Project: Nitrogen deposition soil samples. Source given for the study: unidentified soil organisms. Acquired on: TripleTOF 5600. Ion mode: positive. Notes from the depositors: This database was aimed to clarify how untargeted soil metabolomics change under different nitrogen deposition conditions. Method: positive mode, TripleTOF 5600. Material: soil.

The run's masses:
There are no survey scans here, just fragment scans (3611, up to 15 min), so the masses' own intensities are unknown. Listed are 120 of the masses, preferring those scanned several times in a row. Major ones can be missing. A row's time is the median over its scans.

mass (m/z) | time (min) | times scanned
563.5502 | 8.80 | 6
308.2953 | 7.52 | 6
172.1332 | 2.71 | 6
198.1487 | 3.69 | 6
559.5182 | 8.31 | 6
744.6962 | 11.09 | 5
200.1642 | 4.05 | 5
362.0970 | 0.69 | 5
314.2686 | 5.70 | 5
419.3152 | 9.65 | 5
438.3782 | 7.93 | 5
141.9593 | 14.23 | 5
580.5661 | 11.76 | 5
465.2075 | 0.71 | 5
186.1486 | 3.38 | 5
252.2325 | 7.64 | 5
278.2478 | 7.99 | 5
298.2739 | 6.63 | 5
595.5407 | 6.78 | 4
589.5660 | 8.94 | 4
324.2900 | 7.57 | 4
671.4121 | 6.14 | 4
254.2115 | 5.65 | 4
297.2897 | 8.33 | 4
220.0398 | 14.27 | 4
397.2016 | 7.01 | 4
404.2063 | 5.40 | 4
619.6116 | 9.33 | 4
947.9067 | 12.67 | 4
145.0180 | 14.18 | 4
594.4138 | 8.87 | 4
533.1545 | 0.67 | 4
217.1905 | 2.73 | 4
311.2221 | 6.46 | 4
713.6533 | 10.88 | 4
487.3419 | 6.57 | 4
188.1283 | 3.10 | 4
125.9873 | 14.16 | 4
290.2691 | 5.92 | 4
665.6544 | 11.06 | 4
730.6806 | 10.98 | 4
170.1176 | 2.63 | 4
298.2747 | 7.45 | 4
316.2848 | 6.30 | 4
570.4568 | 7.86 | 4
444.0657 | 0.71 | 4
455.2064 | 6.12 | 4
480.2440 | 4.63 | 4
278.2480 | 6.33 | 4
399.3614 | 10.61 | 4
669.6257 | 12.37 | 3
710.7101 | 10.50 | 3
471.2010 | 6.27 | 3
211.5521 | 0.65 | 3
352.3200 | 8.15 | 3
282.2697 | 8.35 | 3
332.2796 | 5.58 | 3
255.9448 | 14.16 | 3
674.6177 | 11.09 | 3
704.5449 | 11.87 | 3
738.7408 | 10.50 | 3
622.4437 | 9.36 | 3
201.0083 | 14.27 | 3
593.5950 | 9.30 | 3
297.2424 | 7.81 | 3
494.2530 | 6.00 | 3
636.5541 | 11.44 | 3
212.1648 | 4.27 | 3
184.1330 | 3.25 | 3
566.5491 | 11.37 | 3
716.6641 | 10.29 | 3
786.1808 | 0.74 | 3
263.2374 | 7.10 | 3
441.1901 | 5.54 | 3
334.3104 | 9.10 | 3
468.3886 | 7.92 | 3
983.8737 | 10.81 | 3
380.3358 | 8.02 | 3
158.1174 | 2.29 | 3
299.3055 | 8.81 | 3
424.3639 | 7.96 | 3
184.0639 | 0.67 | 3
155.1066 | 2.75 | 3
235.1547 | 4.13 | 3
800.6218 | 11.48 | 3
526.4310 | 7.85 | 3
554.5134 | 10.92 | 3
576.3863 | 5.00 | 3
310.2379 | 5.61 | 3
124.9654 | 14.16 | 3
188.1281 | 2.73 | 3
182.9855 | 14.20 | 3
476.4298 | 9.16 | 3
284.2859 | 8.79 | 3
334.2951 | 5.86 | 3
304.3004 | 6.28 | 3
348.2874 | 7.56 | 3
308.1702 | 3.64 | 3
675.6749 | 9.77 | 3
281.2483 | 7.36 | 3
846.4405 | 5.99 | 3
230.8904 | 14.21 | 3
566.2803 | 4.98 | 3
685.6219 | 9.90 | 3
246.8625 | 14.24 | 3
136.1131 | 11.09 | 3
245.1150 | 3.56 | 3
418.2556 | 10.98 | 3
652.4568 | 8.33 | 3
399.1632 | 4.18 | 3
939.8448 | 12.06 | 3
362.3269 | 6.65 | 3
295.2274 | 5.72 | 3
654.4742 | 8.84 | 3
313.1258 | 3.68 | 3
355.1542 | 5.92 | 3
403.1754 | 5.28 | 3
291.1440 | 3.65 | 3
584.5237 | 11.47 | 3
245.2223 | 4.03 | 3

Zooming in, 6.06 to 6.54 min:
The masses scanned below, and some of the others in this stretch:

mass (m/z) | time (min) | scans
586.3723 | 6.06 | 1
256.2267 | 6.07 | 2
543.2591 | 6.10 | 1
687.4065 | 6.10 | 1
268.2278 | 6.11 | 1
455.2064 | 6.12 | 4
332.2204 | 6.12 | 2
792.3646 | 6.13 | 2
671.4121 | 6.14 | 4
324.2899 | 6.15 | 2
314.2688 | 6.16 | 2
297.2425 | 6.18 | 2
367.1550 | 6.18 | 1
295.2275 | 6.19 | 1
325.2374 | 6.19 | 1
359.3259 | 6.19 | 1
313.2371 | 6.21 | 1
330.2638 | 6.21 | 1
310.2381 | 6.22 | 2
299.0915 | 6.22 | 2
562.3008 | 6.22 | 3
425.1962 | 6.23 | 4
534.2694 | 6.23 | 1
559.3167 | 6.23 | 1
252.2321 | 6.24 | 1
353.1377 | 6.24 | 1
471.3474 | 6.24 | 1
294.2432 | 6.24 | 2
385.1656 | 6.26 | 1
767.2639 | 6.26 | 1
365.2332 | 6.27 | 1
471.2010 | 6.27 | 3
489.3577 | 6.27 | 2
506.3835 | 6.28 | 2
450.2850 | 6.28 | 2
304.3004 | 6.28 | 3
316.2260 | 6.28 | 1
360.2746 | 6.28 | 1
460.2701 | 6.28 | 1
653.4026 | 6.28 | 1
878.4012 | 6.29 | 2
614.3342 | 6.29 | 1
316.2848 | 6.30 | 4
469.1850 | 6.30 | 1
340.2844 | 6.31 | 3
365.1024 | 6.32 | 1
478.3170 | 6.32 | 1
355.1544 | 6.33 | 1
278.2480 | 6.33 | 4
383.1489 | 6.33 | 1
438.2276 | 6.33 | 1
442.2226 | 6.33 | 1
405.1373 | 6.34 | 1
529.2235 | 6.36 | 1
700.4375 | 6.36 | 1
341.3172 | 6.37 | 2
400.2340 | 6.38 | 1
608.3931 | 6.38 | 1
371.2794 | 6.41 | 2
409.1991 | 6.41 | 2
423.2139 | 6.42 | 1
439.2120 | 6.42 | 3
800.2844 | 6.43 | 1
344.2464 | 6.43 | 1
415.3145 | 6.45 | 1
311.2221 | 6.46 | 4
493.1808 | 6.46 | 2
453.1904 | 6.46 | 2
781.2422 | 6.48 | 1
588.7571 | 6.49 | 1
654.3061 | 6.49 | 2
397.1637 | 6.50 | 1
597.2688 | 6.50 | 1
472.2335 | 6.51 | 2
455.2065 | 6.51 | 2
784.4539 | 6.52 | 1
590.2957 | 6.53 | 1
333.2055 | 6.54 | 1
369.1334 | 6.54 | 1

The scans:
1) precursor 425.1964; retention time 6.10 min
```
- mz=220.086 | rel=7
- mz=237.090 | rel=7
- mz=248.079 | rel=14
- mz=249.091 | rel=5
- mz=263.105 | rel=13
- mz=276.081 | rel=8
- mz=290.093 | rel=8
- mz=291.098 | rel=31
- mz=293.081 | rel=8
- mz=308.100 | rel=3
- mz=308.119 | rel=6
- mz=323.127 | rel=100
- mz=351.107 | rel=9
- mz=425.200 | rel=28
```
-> Composition C25H29O6+; not identified further. Confidence 0.97.
Fragment ions: 425.200 = C25H29O6+ precursor; 323.127 = C20H19O4+; 293.081 = C18H13O4+; 263.105 = C18H15O2+; 249.091 = C17H13O2+; 237.090 = C16H13O2+

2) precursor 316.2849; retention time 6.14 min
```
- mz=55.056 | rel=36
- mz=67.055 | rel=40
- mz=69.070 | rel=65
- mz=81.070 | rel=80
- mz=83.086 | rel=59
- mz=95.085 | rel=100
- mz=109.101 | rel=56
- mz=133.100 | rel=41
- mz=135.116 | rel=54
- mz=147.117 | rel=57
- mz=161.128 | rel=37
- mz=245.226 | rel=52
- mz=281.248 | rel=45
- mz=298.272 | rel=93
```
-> Composition C18H38NO3+; not identified further. Confidence 1.00.
Fragment ions: 298.272 = C18H36NO2+ (H2O lost); 281.248 = C18H33O2+ (H2O + NH3 lost); 245.226 = C18H29+; 147.117 = C11H15+; 135.116 = C10H15+; 133.100 = C10H13+; 109.101 = C8H13+; 95.085 = C7H11+; 83.086 = C6H11+; 81.070 = C6H9+; 69.070 = C5H9+; 67.055 = C5H7+; 55.056 = C4H7+

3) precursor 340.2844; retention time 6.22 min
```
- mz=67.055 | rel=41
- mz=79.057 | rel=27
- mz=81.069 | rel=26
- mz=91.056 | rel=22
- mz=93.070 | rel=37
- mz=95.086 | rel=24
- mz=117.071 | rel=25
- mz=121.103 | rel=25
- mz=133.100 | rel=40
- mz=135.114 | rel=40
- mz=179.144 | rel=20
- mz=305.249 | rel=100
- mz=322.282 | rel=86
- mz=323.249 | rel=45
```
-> Composition C20H38NO3+; not identified further. Confidence 0.91.
Fragment ions: 305.249 = C20H33O2+ (H2O + NH3 lost); 179.144 = C12H19O+; 133.100 = C10H13+; 121.103 = C9H13+; 117.071 = C9H9+; 95.086 = C7H11+; 93.070 = C7H9+; 91.056 = C7H7+; 81.069 = C6H9+; 67.055 = C5H7+

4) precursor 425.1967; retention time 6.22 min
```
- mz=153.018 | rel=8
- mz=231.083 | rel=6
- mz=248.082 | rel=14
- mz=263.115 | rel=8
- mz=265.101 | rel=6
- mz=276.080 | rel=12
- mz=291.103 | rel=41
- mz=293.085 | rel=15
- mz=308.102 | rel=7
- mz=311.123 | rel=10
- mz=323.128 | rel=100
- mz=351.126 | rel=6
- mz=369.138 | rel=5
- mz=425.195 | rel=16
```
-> Composition C25H29O6+; not identified further. Confidence 0.97.
Fragment ions: 425.195 = C25H29O6+ precursor; 369.138 = C21H21O6+ (C4H8 lost); 351.126 = C21H19O5+ (C4H10O lost); 323.128 = C20H19O4+; 291.103 = C19H15O3+; 231.083 = C17H11O+; 153.018 = C7H5O4+

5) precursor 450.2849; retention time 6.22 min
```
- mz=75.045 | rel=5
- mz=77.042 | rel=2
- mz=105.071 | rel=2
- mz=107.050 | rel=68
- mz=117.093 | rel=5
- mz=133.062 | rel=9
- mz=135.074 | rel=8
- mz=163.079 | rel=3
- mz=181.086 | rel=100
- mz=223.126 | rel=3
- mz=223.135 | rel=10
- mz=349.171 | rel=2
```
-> Likely formula C25H36O6 ([M+NH4]+, ion C25H40NO6+). Confidence 0.98.
Structure candidates for C25H36O6 [M+NH4]+, most likely first: CC(C)OCC(O)COc1ccc(Cc2ccc(OCC(O)COC(C)C)cc2)cc1 (in silico) 0.20; none of these 0.80
Fragment ions: 223.135 = C13H19O3+; 181.086 = C10H13O3+; 117.093 = C6H13O2+; 107.050 = C7H7O+; 75.045 = C3H7O2+

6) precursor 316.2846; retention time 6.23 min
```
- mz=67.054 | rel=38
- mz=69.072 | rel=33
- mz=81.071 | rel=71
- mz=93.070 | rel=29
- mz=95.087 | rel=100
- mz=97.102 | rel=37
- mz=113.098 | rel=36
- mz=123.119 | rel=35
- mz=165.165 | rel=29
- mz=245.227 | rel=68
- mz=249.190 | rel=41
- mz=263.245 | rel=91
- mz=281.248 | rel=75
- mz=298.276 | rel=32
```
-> Composition C18H38NO3+; not identified further. Confidence 0.99.
Fragment ions: 298.276 = C18H36NO2+ (H2O lost); 281.248 = C18H33O2+ (H2O + NH3 lost); 245.227 = C18H29+; 165.165 = C12H21+; 97.102 = C7H13+; 95.087 = C7H11+; 93.070 = C7H9+; 81.071 = C6H9+; 67.054 = C5H7+

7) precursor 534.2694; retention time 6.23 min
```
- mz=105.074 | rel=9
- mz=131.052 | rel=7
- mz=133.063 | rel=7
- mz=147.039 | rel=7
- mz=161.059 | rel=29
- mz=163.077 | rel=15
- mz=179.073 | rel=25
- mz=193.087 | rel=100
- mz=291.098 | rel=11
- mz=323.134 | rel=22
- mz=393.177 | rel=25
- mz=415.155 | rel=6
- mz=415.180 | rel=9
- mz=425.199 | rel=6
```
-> Composition C28H40NO9+; not identified further. Confidence 1.00.
Fragment ions: 425.199 = C25H29O6+; 323.134 = C13H23O9+; 193.087 = C11H13O3+; 163.077 = C10H11O2+; 161.059 = C10H9O2+

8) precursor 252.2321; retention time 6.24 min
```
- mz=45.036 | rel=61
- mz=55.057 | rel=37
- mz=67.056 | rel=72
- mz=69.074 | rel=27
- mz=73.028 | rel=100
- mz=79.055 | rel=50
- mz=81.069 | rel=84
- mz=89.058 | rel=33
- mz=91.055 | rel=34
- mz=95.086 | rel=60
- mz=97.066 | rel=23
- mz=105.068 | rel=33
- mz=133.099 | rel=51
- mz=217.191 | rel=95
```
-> Composition C16H30NO+; not identified further. This ion alone may not settle the call. Some main peaks are unassigned, so the spectrum may be mixed.

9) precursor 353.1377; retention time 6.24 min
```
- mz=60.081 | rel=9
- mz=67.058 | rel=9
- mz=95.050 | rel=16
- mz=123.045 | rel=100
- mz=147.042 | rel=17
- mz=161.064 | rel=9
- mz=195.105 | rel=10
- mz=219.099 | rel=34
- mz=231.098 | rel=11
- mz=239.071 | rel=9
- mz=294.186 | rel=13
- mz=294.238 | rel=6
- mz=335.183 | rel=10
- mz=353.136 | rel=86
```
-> Likely formula C19H22O5 ([M+Na]+, ion C19H22NaO5+). This ion alone may not settle the call. Confidence 0.82.
Fragment ions: 353.136 = C19H22NaO5+ precursor; 239.071 = C15H11O3+; 231.098 = C12H16NaO3+; 219.099 = C11H16NaO3+; 147.042 = C7H8NaO2+; 123.045 = C7H7O2+; 95.050 = C6H7O+

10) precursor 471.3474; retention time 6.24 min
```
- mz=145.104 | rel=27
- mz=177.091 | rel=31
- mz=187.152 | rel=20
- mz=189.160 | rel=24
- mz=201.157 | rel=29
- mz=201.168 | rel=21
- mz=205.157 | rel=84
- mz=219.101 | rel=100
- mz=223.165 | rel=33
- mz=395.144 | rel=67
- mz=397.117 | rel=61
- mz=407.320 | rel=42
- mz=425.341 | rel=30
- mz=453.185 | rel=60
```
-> Composition C30H47O4+; not identified further. Some main peaks are unassigned, so the spectrum may be mixed.

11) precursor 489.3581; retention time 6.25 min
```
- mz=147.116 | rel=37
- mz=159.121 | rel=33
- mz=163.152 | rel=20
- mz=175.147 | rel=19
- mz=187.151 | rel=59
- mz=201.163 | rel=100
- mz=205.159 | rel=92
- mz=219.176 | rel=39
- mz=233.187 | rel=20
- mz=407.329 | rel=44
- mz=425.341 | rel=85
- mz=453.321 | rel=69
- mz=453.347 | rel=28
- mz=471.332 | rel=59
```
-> Composition C30H49O5+; not identified further. Confidence 1.00.
Structure candidates for C30H48O5 [M+H]+, most likely first: euscaphic acid, CC1CCC2(C(=O)O)CCC3(C)C(=CCC4C5(C)CC(O)C(O)C(C)(C)C5CCC43C)C2C1(C)O 0.10; CC1C(O)CC2(C(=O)O)CCC3(C)C(=CCC4C5(C)CC(O)C(O)C(C)(C)C5CCC43C)C2C1C 0.04; none of these 0.86
Fragment ions: 425.341 = C29H45O2+ (CH2O2 + H2O lost); 407.329 = C29H43O+; 219.176 = C15H23O+; 205.159 = C14H21O+; 201.163 = C15H21+; 175.147 = C13H19+; 147.116 = C11H15+

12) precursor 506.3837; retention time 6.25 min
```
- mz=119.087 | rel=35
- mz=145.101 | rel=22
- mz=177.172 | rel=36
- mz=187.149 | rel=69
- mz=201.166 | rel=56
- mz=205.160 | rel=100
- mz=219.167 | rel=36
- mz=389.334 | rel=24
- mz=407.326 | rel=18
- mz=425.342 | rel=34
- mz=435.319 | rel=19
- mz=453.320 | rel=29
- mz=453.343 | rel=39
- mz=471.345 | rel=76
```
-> Composition C30H52NO5+; not identified further. Confidence 1.00.
Fragment ions: 471.345 = C30H47O4+ (H2O + NH3 lost); 425.342 = C29H45O2+; 205.160 = C14H21O+; 201.166 = C15H21+; 187.149 = C14H19+; 145.101 = C11H13+; 119.087 = C9H11+

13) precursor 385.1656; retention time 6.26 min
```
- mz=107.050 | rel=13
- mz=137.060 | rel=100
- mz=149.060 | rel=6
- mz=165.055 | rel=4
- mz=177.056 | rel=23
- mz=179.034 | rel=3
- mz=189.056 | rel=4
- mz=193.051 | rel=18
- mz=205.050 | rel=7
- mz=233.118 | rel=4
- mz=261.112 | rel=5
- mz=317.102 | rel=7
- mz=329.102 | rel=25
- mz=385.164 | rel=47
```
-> Tentatively COc1ccc(C2COc3cc(OC)c(CC=C(C)C)c(O)c3C2=O)c(O)c1 or a related isomer (C22H24O6, [M+H]+). Confidence 0.51.
Fragment ions: 385.164 = C22H25O6+ precursor; 329.102 = C18H17O6+ (C4H8 lost); 317.102 = C17H17O6+ (C5H8 lost); 261.112 = C15H17O4+; 233.118 = C14H17O3+; 205.050 = C11H9O4+; 193.051 = C10H9O4+; 177.056 = C10H9O3+; 149.060 = C9H9O2+; 137.060 = C8H9O2+; 107.050 = C7H7O+

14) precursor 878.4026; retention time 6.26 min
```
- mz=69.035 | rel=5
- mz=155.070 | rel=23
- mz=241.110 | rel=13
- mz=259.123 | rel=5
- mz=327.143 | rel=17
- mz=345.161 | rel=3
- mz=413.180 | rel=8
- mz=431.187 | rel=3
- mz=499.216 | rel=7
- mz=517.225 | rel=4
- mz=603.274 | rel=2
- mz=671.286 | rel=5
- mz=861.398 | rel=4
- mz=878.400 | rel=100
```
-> Best ion formula, uncertain: C40H64NO20+. Confidence 0.80.
Fragment ions: 878.400 = C40H64NO20+ precursor; 517.225 = C24H37O12+; 499.216 = C24H35O11+; 431.187 = C27H27O5+; 413.180 = C20H29O9+; 327.143 = C16H23O7+; 155.070 = C8H11O3+

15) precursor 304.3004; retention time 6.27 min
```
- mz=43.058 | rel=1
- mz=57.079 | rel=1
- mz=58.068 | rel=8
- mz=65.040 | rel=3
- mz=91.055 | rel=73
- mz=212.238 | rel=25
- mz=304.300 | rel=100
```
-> Benzododecinium, CCCCCCCCCCCC[N+](C)(C)Cc1ccccc1 or a close isomer (C21H38N, [M]+). Confidence 0.96.
Structure candidates for C21H38N [M]+, most likely first: Benzododecinium, CCCCCCCCCCCC[N+](C)(C)Cc1ccccc1 0.48; none of these 0.52
Fragment ions: 304.300 = C21H38N+ precursor; 212.238 = C14H30N+ (C7H8 lost); 91.055 = C7H7+

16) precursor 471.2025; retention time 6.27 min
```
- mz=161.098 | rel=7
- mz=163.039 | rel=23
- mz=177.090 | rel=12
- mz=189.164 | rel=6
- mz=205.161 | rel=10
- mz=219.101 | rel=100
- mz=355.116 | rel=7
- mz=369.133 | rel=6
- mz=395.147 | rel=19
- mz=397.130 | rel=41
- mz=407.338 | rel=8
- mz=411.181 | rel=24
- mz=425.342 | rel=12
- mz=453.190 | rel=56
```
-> Likely formula C26H30O8 ([M+H]+, ion C26H31O8+). Confidence 0.84.
Fragment ions: 453.190 = C26H29O7+ (H2O lost); 411.181 = C24H27O6+ (C2H4O2 lost); 397.130 = C22H21O7+ (C4H10O lost); 395.147 = C23H23O6+ (C3H8O2 lost); 369.133 = C21H21O6+; 355.116 = C20H19O6+; 219.101 = C13H15O3+; 205.161 = C14H21O+; 189.164 = C14H21+; 177.090 = C11H13O2+; 163.039 = C9H7O3+; 161.098 = C11H13O+

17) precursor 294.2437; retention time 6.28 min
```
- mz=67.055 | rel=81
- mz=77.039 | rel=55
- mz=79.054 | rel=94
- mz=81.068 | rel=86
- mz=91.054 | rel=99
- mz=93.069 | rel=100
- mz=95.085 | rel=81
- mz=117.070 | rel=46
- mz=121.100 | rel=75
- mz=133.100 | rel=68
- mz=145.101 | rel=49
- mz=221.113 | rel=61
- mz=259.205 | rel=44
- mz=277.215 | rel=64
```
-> Composition C18H32NO2+; not identified further. A better scan would help confirm this. Confidence 0.98.
Fragment ions: 277.215 = C18H29O2+ (NH3 lost); 259.205 = C18H27O+ (H2O + NH3 lost); 145.101 = C11H13+; 133.100 = C10H13+; 117.070 = C9H9+; 95.085 = C7H11+; 93.069 = C7H9+; 91.054 = C7H7+; 81.068 = C6H9+; 79.054 = C6H7+; 77.039 = C6H5+; 67.055 = C5H7+

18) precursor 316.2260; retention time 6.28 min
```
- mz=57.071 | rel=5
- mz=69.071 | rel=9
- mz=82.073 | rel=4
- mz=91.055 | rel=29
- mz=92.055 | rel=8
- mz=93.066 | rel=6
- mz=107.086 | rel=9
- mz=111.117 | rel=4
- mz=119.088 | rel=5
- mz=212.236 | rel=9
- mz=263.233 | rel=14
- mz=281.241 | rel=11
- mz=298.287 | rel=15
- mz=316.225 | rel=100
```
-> Composition C18H31NNaO2+; not identified further. This ion alone may not settle the call. Confidence 0.96.
Fragment ions: 316.225 = C18H31NNaO2+ precursor; 212.236 = C14H30N+; 111.117 = C8H15+; 107.086 = C8H11+; 91.055 = C7H7+; 69.071 = C5H9+; 57.071 = C4H9+

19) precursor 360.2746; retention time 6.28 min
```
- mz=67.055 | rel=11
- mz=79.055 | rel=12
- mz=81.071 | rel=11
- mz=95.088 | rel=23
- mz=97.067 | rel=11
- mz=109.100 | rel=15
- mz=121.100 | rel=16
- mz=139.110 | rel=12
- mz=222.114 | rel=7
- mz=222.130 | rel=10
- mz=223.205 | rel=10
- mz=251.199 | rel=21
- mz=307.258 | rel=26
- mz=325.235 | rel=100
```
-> Best ion formula, uncertain: C19H38NO5+. Confidence 0.84.
Fragment ions: 325.235 = C19H33O4+ (H2O + NH3 lost); 251.199 = C16H27O2+; 223.205 = C15H27O+; 121.100 = C9H13+; 81.071 = C6H9+; 79.055 = C6H7+; 67.055 = C5H7+

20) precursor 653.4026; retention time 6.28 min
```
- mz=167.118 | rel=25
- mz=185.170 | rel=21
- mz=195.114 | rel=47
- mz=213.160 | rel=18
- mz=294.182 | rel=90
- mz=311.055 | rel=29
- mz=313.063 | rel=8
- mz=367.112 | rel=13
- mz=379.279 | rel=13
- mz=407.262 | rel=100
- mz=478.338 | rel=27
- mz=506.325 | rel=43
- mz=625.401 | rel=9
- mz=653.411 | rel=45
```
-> Best ion formula, uncertain: C35H53N6O6+. Confidence 0.60.
Structure candidates for C35H52N6O6 [M+H]+, most likely first: CC(C)CC(N)C(=O)NC(C(=O)NC(Cc1ccccc1)C(=O)NC(Cc1ccccc1)C(=O)NC(CCCCN)C(=O)O)C(C)C 0.05; CC=C1NC(=O)C2CCCN2C(=O)C(Cc2ccccc2)NC(=O)C(C(C)C)NC(=O)C(C(C)CC)NC(=O)C(CC(C)C)NC1=O (in silico) 0.04; CC(C)CC(NC(=O)C(N)C(C)C)C(=O)NC(Cc1ccccc1)C(=O)NC(CCCCN)C(=O)NC(Cc1ccccc1)C(=O)O 0.03; CC=C1NC(=O)C2CCCN2C(=O)C(Cc2ccccc2)NC(=O)C(CC)N(C)C(=O)C(CC(C)C)NC(=O)C(CC(C)C)NC1=O (in silico) 0.03; none of these 0.85
Fragment ions: 653.411 = C35H53N6O6+ precursor; 478.338 = C25H44N5O4+; 367.112 = C17H15N6O4+; 294.182 = C15H24N3O3+; 213.160 = C11H21N2O2+; 195.114 = C10H15N2O2+; 167.118 = C9H15N2O+

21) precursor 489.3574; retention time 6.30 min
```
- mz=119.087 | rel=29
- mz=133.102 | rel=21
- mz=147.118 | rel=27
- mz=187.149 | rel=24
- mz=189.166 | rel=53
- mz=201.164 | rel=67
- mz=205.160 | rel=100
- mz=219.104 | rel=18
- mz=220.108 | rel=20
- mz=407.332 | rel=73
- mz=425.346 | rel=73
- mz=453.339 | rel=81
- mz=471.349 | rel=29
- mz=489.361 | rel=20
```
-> Likely formula C30H48O5 ([M+H]+, ion C30H49O5+). Confidence 0.97.
Fragment ions: 489.361 = C30H49O5+ precursor; 471.349 = C30H47O4+ (H2O lost); 453.339 = C30H45O3+ (2 H2O lost); 425.346 = C29H45O2+ (CH2O2 + H2O lost); 407.332 = C29H43O+; 219.104 = C13H15O3+; 205.160 = C14H21O+; 201.164 = C15H21+; 187.149 = C14H19+; 147.118 = C11H15+; 133.102 = C10H13+; 119.087 = C9H11+

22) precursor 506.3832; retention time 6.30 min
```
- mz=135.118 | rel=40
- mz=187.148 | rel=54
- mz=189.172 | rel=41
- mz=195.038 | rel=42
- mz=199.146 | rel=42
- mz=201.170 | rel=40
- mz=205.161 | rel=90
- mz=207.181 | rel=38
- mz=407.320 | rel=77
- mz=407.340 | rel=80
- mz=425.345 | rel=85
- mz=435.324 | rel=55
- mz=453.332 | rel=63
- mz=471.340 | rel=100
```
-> Comes out with scan 21, and the two masses fit one molecule, C30H48O5, as [M+H]+ there and [M+NH4]+ here. The ion is then C30H52NO5+.
Fragment ions: 435.324 = C30H43O2+; 425.345 = C29H45O2+; 205.161 = C14H21O+; 187.148 = C14H19+; 135.118 = C10H15+

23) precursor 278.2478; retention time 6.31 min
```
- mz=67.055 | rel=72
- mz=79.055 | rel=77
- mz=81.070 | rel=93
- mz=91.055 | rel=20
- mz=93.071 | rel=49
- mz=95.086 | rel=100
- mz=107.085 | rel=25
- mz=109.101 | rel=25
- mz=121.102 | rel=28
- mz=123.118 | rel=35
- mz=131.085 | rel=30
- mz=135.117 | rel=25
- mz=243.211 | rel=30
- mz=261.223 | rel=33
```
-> Composition C18H32NO+; not identified further. Confidence 0.98.
Fragment ions: 261.223 = C18H29O+ (NH3 lost); 243.211 = C18H27+ (H2O + NH3 lost); 135.117 = C10H15+; 131.085 = C10H11+; 123.118 = C9H15+; 121.102 = C9H13+; 109.101 = C8H13+; 107.085 = C8H11+; 95.086 = C7H11+; 93.071 = C7H9+; 91.055 = C7H7+; 81.070 = C6H9+; 79.055 = C6H7+; 67.055 = C5H7+

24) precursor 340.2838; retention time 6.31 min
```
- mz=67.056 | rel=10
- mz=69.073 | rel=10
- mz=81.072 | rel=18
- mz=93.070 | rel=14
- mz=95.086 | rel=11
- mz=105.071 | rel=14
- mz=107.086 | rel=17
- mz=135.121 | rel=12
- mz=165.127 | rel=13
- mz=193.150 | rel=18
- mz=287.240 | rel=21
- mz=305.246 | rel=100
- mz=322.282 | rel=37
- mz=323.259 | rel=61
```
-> Likely formula C20H34O3 ([M+NH4]+, ion C20H38NO3+). Confidence 0.73.
Structure candidates for C20H34O3 [M+NH4]+, most likely first: CCCCCCc1ccc(CCCCCCCCCC(=O)O)o1 (in silico) 0.05; 9-(5-hexyl-3-methylfuran-2-yl)nonanoic acid, CCCCCCc1cc(C)c(CCCCCCCCC(=O)O)o1 0.03; 9-(5-heptylfuran-2-yl)nonanoic acid, CCCCCCCc1ccc(CCCCCCCCC(=O)O)o1 0.03; none of these 0.89
Fragment ions: 323.259 = C20H35O3+ (NH3 lost); 305.246 = C20H33O2+ (H2O + NH3 lost); 287.240 = C20H31O+ (2 H2O + NH3 lost); 165.127 = C11H17O+; 107.086 = C8H11+; 105.071 = C8H9+; 95.086 = C7H11+; 93.070 = C7H9+; 81.072 = C6H9+

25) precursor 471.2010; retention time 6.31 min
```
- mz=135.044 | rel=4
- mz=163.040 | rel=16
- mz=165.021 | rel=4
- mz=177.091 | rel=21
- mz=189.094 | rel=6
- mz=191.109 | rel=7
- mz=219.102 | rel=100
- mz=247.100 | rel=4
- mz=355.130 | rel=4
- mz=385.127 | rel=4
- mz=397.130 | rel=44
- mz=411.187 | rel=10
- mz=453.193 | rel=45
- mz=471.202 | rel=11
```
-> Likely formula C26H30O8 ([M+H]+, ion C26H31O8+). Confidence 0.85.
Fragment ions: 471.202 = C26H31O8+ precursor; 453.193 = C26H29O7+ (H2O lost); 397.130 = C22H21O7+ (C4H10O lost); 219.102 = C13H15O3+; 191.109 = C12H15O2+; 177.091 = C11H13O2+; 163.040 = C9H7O3+; 135.044 = C8H7O2+

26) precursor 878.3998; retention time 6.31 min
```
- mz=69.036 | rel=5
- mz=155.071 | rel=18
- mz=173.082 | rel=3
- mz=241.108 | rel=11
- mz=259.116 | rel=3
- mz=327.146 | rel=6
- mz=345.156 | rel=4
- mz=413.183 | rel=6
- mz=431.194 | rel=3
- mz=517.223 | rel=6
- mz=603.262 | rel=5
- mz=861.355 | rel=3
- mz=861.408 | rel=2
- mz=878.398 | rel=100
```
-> Likely formula C40H60O20 ([M+NH4]+, ion C40H64NO20+). Confidence 0.73.
Structure candidates for C40H60O20 [M+NH4]+, most likely first: CC1CC(=O)OC(C)CC(=O)OC(C)CC(=O)OC(C)CC(=O)OC(C)CC(=O)OC(C)CC(=O)OC(C)CC(=O)OC(C)CC(=O)OC(C)CC(=O)OC(C)CC(=O)O1 (in silico) 0.19; none of these 0.81
Fragment ions: 878.398 = C40H64NO20+ precursor; 603.262 = C28H43O14+; 431.194 = C20H31O10+; 413.183 = C20H29O9+; 345.156 = C16H25O8+; 327.146 = C16H23O7+; 259.116 = C12H19O6+; 241.108 = C12H17O5+; 173.082 = C8H13O4+; 155.071 = C8H11O3+

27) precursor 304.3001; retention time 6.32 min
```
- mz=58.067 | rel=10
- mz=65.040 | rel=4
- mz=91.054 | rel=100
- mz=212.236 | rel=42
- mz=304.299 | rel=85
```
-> Benzododecinium, CCCCCCCCCCCC[N+](C)(C)Cc1ccccc1 or a close isomer (C21H38N, [M]+). Confidence 0.96. Likely class: Benzene and substituted derivatives.
Structure candidates for C21H38N [M]+, most likely first: Benzododecinium, CCCCCCCCCCCC[N+](C)(C)Cc1ccccc1 0.48; none of these 0.52
Fragment ions: 304.299 = C21H38N+ precursor; 212.236 = C14H30N+ (C7H8 lost); 91.054 = C7H7+; 58.067 = C3H8N+

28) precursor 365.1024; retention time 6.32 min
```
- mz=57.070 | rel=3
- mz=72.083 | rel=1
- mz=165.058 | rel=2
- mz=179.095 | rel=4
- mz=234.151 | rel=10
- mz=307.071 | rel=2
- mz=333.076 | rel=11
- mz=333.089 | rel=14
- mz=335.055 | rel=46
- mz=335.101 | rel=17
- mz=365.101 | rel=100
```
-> Neutral losses: CH4O to 333.076. Low-mass fragments fit 57.070 C4H9+. No formula scored well. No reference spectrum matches.

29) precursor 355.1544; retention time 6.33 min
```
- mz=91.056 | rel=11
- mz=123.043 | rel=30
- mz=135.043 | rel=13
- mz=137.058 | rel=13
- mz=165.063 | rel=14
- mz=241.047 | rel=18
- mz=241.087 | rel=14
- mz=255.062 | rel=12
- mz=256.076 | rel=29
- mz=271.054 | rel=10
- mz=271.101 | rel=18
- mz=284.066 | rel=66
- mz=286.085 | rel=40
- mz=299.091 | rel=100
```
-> Likely formula C21H22O5 ([M+H]+, ion C21H23O5+). Confidence 0.84.
Fragment ions: 299.091 = C17H15O5+ (C4H8 lost); 241.087 = C15H13O3+; 135.043 = C8H7O2+

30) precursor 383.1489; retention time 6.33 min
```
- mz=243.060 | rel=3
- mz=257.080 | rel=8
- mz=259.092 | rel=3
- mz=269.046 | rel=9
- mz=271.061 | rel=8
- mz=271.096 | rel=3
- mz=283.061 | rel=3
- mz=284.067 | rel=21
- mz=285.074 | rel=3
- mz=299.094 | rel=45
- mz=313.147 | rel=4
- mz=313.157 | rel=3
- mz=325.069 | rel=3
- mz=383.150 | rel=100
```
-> Likely formula C22H22O6 ([M+H]+, ion C22H23O6+). Confidence 0.94.
Structure candidates for C22H22O6 [M+H]+, most likely first: Glycyrin, COc1cc2oc(=O)c(-c3ccc(O)cc3O)cc2c(OC)c1CC=C(C)C 0.37; COc1ccc(-c2cc3ccc(OC(=O)C(C)(C)C)cc3oc2=O)c(OC)c1 0.04; COc1ccc(C=C2Oc3cc(OC(=O)C(C)(C)C)ccc3C2=O)c(OC)c1 0.03; none of these 0.56
Fragment ions: 383.150 = C22H23O6+ precursor; 325.069 = C18H13O6+ (C4H10 lost); 299.094 = C17H15O5+ (C5H8O lost); 285.074 = C16H13O5+ (C6H10O lost); 283.061 = C16H11O5+; 271.096 = C16H15O4+; 271.061 = C15H11O5+; 269.046 = C15H9O5+; 257.080 = C15H13O4+

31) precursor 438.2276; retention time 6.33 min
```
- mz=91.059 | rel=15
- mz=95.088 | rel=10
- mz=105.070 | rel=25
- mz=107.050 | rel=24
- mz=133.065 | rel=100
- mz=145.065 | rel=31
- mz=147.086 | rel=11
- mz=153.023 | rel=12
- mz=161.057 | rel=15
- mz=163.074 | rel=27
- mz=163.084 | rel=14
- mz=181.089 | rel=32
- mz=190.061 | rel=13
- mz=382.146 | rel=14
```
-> Best ion formula, uncertain: C26H32NO5+. Confidence 0.85.
Fragment ions: 163.074 = C10H11O2+; 145.065 = C10H9O+; 133.065 = C9H9O+; 107.050 = C7H7O+; 105.070 = C8H9+

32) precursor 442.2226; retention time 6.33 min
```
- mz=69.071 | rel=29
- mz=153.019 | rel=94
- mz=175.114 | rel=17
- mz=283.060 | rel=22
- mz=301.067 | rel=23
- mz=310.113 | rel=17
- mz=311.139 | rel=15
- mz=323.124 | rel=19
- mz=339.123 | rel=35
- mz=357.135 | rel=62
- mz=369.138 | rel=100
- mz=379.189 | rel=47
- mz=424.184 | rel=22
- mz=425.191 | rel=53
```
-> Likely formula C25H28O6 ([M+NH4]+, ion C25H32NO6+). Confidence 0.94.
Structure candidates for C25H28O6 [M+NH4]+, most likely first: Sigmoidin A, CC(C)=CCc1cc(C2CC(=O)c3c(O)cc(O)cc3O2)c(CC=C(C)C)c(O)c1O 0.19; Cathayanon H, CC(C)=CCc1cc(C2Oc3cc(O)cc(O)c3C(=O)C2O)cc(CC=C(C)C)c1O 0.08; none of these 0.73
Fragment ions: 379.189 = C24H27O4+ (CH5NO2 lost); 357.135 = C20H21O6+ (C5H11N lost); 339.123 = C20H19O5+; 283.060 = C16H11O5+; 175.114 = C12H15O+; 153.019 = C7H5O4+; 69.071 = C5H9+

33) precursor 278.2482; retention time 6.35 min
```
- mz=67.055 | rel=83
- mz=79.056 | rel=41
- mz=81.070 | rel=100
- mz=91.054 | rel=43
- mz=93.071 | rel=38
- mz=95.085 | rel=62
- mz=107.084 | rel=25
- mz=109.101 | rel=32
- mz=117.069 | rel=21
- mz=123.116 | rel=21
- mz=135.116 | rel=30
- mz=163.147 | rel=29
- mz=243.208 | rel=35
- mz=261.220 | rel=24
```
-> Composition C18H32NO+; not identified further. Confidence 0.98.
Fragment ions: 261.220 = C18H29O+ (NH3 lost); 135.116 = C10H15+; 123.116 = C9H15+; 117.069 = C9H9+; 109.101 = C8H13+; 107.084 = C8H11+; 95.085 = C7H11+; 93.071 = C7H9+; 91.054 = C7H7+; 81.070 = C6H9+; 79.056 = C6H7+; 67.055 = C5H7+

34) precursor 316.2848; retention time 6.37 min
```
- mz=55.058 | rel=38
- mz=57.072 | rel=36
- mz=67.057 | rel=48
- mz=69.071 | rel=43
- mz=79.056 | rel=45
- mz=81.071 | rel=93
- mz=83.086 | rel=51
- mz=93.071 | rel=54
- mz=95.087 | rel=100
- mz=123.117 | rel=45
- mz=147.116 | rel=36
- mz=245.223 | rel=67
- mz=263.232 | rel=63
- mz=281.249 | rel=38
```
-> Composition C18H38NO3+; not identified further. Confidence 1.00.
Fragment ions: 281.249 = C18H33O2+ (H2O + NH3 lost); 147.116 = C11H15+; 123.117 = C9H15+; 95.087 = C7H11+; 93.071 = C7H9+; 83.086 = C6H11+; 81.071 = C6H9+; 79.056 = C6H7+; 69.071 = C5H9+

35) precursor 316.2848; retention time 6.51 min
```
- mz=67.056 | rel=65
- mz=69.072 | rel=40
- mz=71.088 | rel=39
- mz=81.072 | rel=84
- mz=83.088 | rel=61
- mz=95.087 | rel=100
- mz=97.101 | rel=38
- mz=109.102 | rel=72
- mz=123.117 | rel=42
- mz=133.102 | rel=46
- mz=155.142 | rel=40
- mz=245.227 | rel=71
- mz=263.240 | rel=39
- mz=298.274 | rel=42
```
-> Composition C18H38NO3+; not identified further. Confidence 1.00.
Fragment ions: 298.274 = C18H36NO2+ (H2O lost); 263.240 = C18H31O+ (2 H2O + NH3 lost); 245.227 = C18H29+; 155.142 = C10H19O+; 133.102 = C10H13+; 123.117 = C9H15+; 109.102 = C8H13+; 97.101 = C7H13+; 95.087 = C7H11+; 81.072 = C6H9+

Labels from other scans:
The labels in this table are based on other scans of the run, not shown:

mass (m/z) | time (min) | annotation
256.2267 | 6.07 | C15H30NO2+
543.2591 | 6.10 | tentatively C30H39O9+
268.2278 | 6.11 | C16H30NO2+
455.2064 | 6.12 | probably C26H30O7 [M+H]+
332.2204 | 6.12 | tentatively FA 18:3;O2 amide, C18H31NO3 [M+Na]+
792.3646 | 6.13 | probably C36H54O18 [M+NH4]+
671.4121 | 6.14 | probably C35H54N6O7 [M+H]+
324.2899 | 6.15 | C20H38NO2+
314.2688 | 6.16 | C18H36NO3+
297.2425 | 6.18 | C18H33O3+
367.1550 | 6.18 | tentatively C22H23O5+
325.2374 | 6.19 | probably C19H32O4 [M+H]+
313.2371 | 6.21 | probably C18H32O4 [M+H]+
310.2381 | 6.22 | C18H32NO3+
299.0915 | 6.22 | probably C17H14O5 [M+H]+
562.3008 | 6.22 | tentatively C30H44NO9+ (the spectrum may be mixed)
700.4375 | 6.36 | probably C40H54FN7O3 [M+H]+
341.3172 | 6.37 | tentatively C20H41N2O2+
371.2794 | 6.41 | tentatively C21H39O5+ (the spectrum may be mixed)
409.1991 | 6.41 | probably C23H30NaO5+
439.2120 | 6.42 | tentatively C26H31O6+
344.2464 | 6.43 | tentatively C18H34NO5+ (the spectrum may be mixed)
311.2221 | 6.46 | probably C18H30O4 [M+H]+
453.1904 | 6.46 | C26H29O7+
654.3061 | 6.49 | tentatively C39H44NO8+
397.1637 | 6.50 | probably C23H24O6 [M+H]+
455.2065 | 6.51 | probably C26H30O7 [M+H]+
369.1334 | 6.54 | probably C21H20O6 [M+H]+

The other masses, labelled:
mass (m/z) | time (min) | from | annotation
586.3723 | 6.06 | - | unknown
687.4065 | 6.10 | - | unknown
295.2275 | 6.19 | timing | probably [M+H-H2O]+ of the molecule that gives 313.2371 (C18H32O4)
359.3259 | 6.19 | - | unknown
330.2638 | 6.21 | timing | probably [M+NH4]+ of the molecule that gives 313.2371 (C18H32O4)
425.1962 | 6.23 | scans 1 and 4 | C25H29O6+
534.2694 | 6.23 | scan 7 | C28H40NO9+
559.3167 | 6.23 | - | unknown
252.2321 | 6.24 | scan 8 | probably C16H30NO+ (the spectrum may be mixed)
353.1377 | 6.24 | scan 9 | probably C19H22O5 [M+Na]+
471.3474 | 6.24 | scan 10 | probably C30H47O4+ (the spectrum may be mixed)
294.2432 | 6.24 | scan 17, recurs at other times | probably C18H32NO2+ (perhaps background, or a peak's tail)
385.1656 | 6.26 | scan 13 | tentatively COc1ccc(C2COc3cc(OC)c(CC=C(C)C)c(O)c3C2=O)c(O)c1 or an isomer, C22H24O6 [M+H]+
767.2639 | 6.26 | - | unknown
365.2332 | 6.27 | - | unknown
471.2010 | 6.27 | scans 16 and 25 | probably C26H30O8 [M+H]+
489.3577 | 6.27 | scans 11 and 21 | probably C30H48O5 [M+H]+
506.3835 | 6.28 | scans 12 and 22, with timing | probably [M+NH4]+ of the molecule that gives 489.3577 (C30H48O5)
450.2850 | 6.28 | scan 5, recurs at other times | probably C25H36O6 [M+NH4]+ (perhaps background, or a peak's tail)
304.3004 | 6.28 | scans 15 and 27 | Benzododecinium or an isomer, C21H38N [M]+, usually a lab contaminant
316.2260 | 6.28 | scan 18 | probably C18H31NNaO2+
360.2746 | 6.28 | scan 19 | tentatively C19H38NO5+
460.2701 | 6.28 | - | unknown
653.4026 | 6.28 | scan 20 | tentatively C35H53N6O6+
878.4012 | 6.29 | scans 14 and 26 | probably C40H60O20 [M+NH4]+
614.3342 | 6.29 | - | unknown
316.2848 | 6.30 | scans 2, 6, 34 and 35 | C18H38NO3+
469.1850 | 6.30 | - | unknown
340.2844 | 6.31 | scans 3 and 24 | probably C20H34O3 [M+NH4]+
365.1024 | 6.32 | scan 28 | unknown
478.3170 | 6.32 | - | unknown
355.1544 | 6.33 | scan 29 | probably C21H22O5 [M+H]+
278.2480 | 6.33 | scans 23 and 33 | C18H32NO+
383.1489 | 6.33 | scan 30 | probably C22H22O6 [M+H]+
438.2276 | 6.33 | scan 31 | tentatively C26H32NO5+
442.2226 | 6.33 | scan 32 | probably C25H28O6 [M+NH4]+
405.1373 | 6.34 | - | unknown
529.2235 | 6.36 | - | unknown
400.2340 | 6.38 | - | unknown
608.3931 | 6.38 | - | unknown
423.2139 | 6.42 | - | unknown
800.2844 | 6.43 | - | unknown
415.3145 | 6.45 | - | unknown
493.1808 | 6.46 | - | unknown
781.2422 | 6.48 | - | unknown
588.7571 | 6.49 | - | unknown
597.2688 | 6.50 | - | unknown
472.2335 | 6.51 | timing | probably [M+NH4]+ of the molecule that gives 455.2065 (C26H30O7)
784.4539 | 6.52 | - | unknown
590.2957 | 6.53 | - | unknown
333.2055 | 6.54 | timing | probably [M+Na]+ of the molecule that gives 311.2221 (C18H30O4)

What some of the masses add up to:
- At 6.21 min, 3 masses probably come from one molecule, C18H32O4: 313.2371 [M+H]+, 330.2638 [M+NH4]+ and 295.2275 [M+H-H2O]+.
- At 6.27 min, 2 masses probably come from one molecule, C30H48O5: 489.3577 [M+H]+ and 506.3835 [M+NH4]+.
- At 6.46 min, 2 masses probably come from one molecule, C18H30O4: 311.2221 [M+H]+ and 333.2055 [M+Na]+.
- At 6.51 min, 2 masses probably come from one molecule, C26H30O7: 455.2065 [M+H]+ and 472.2335 [M+NH4]+.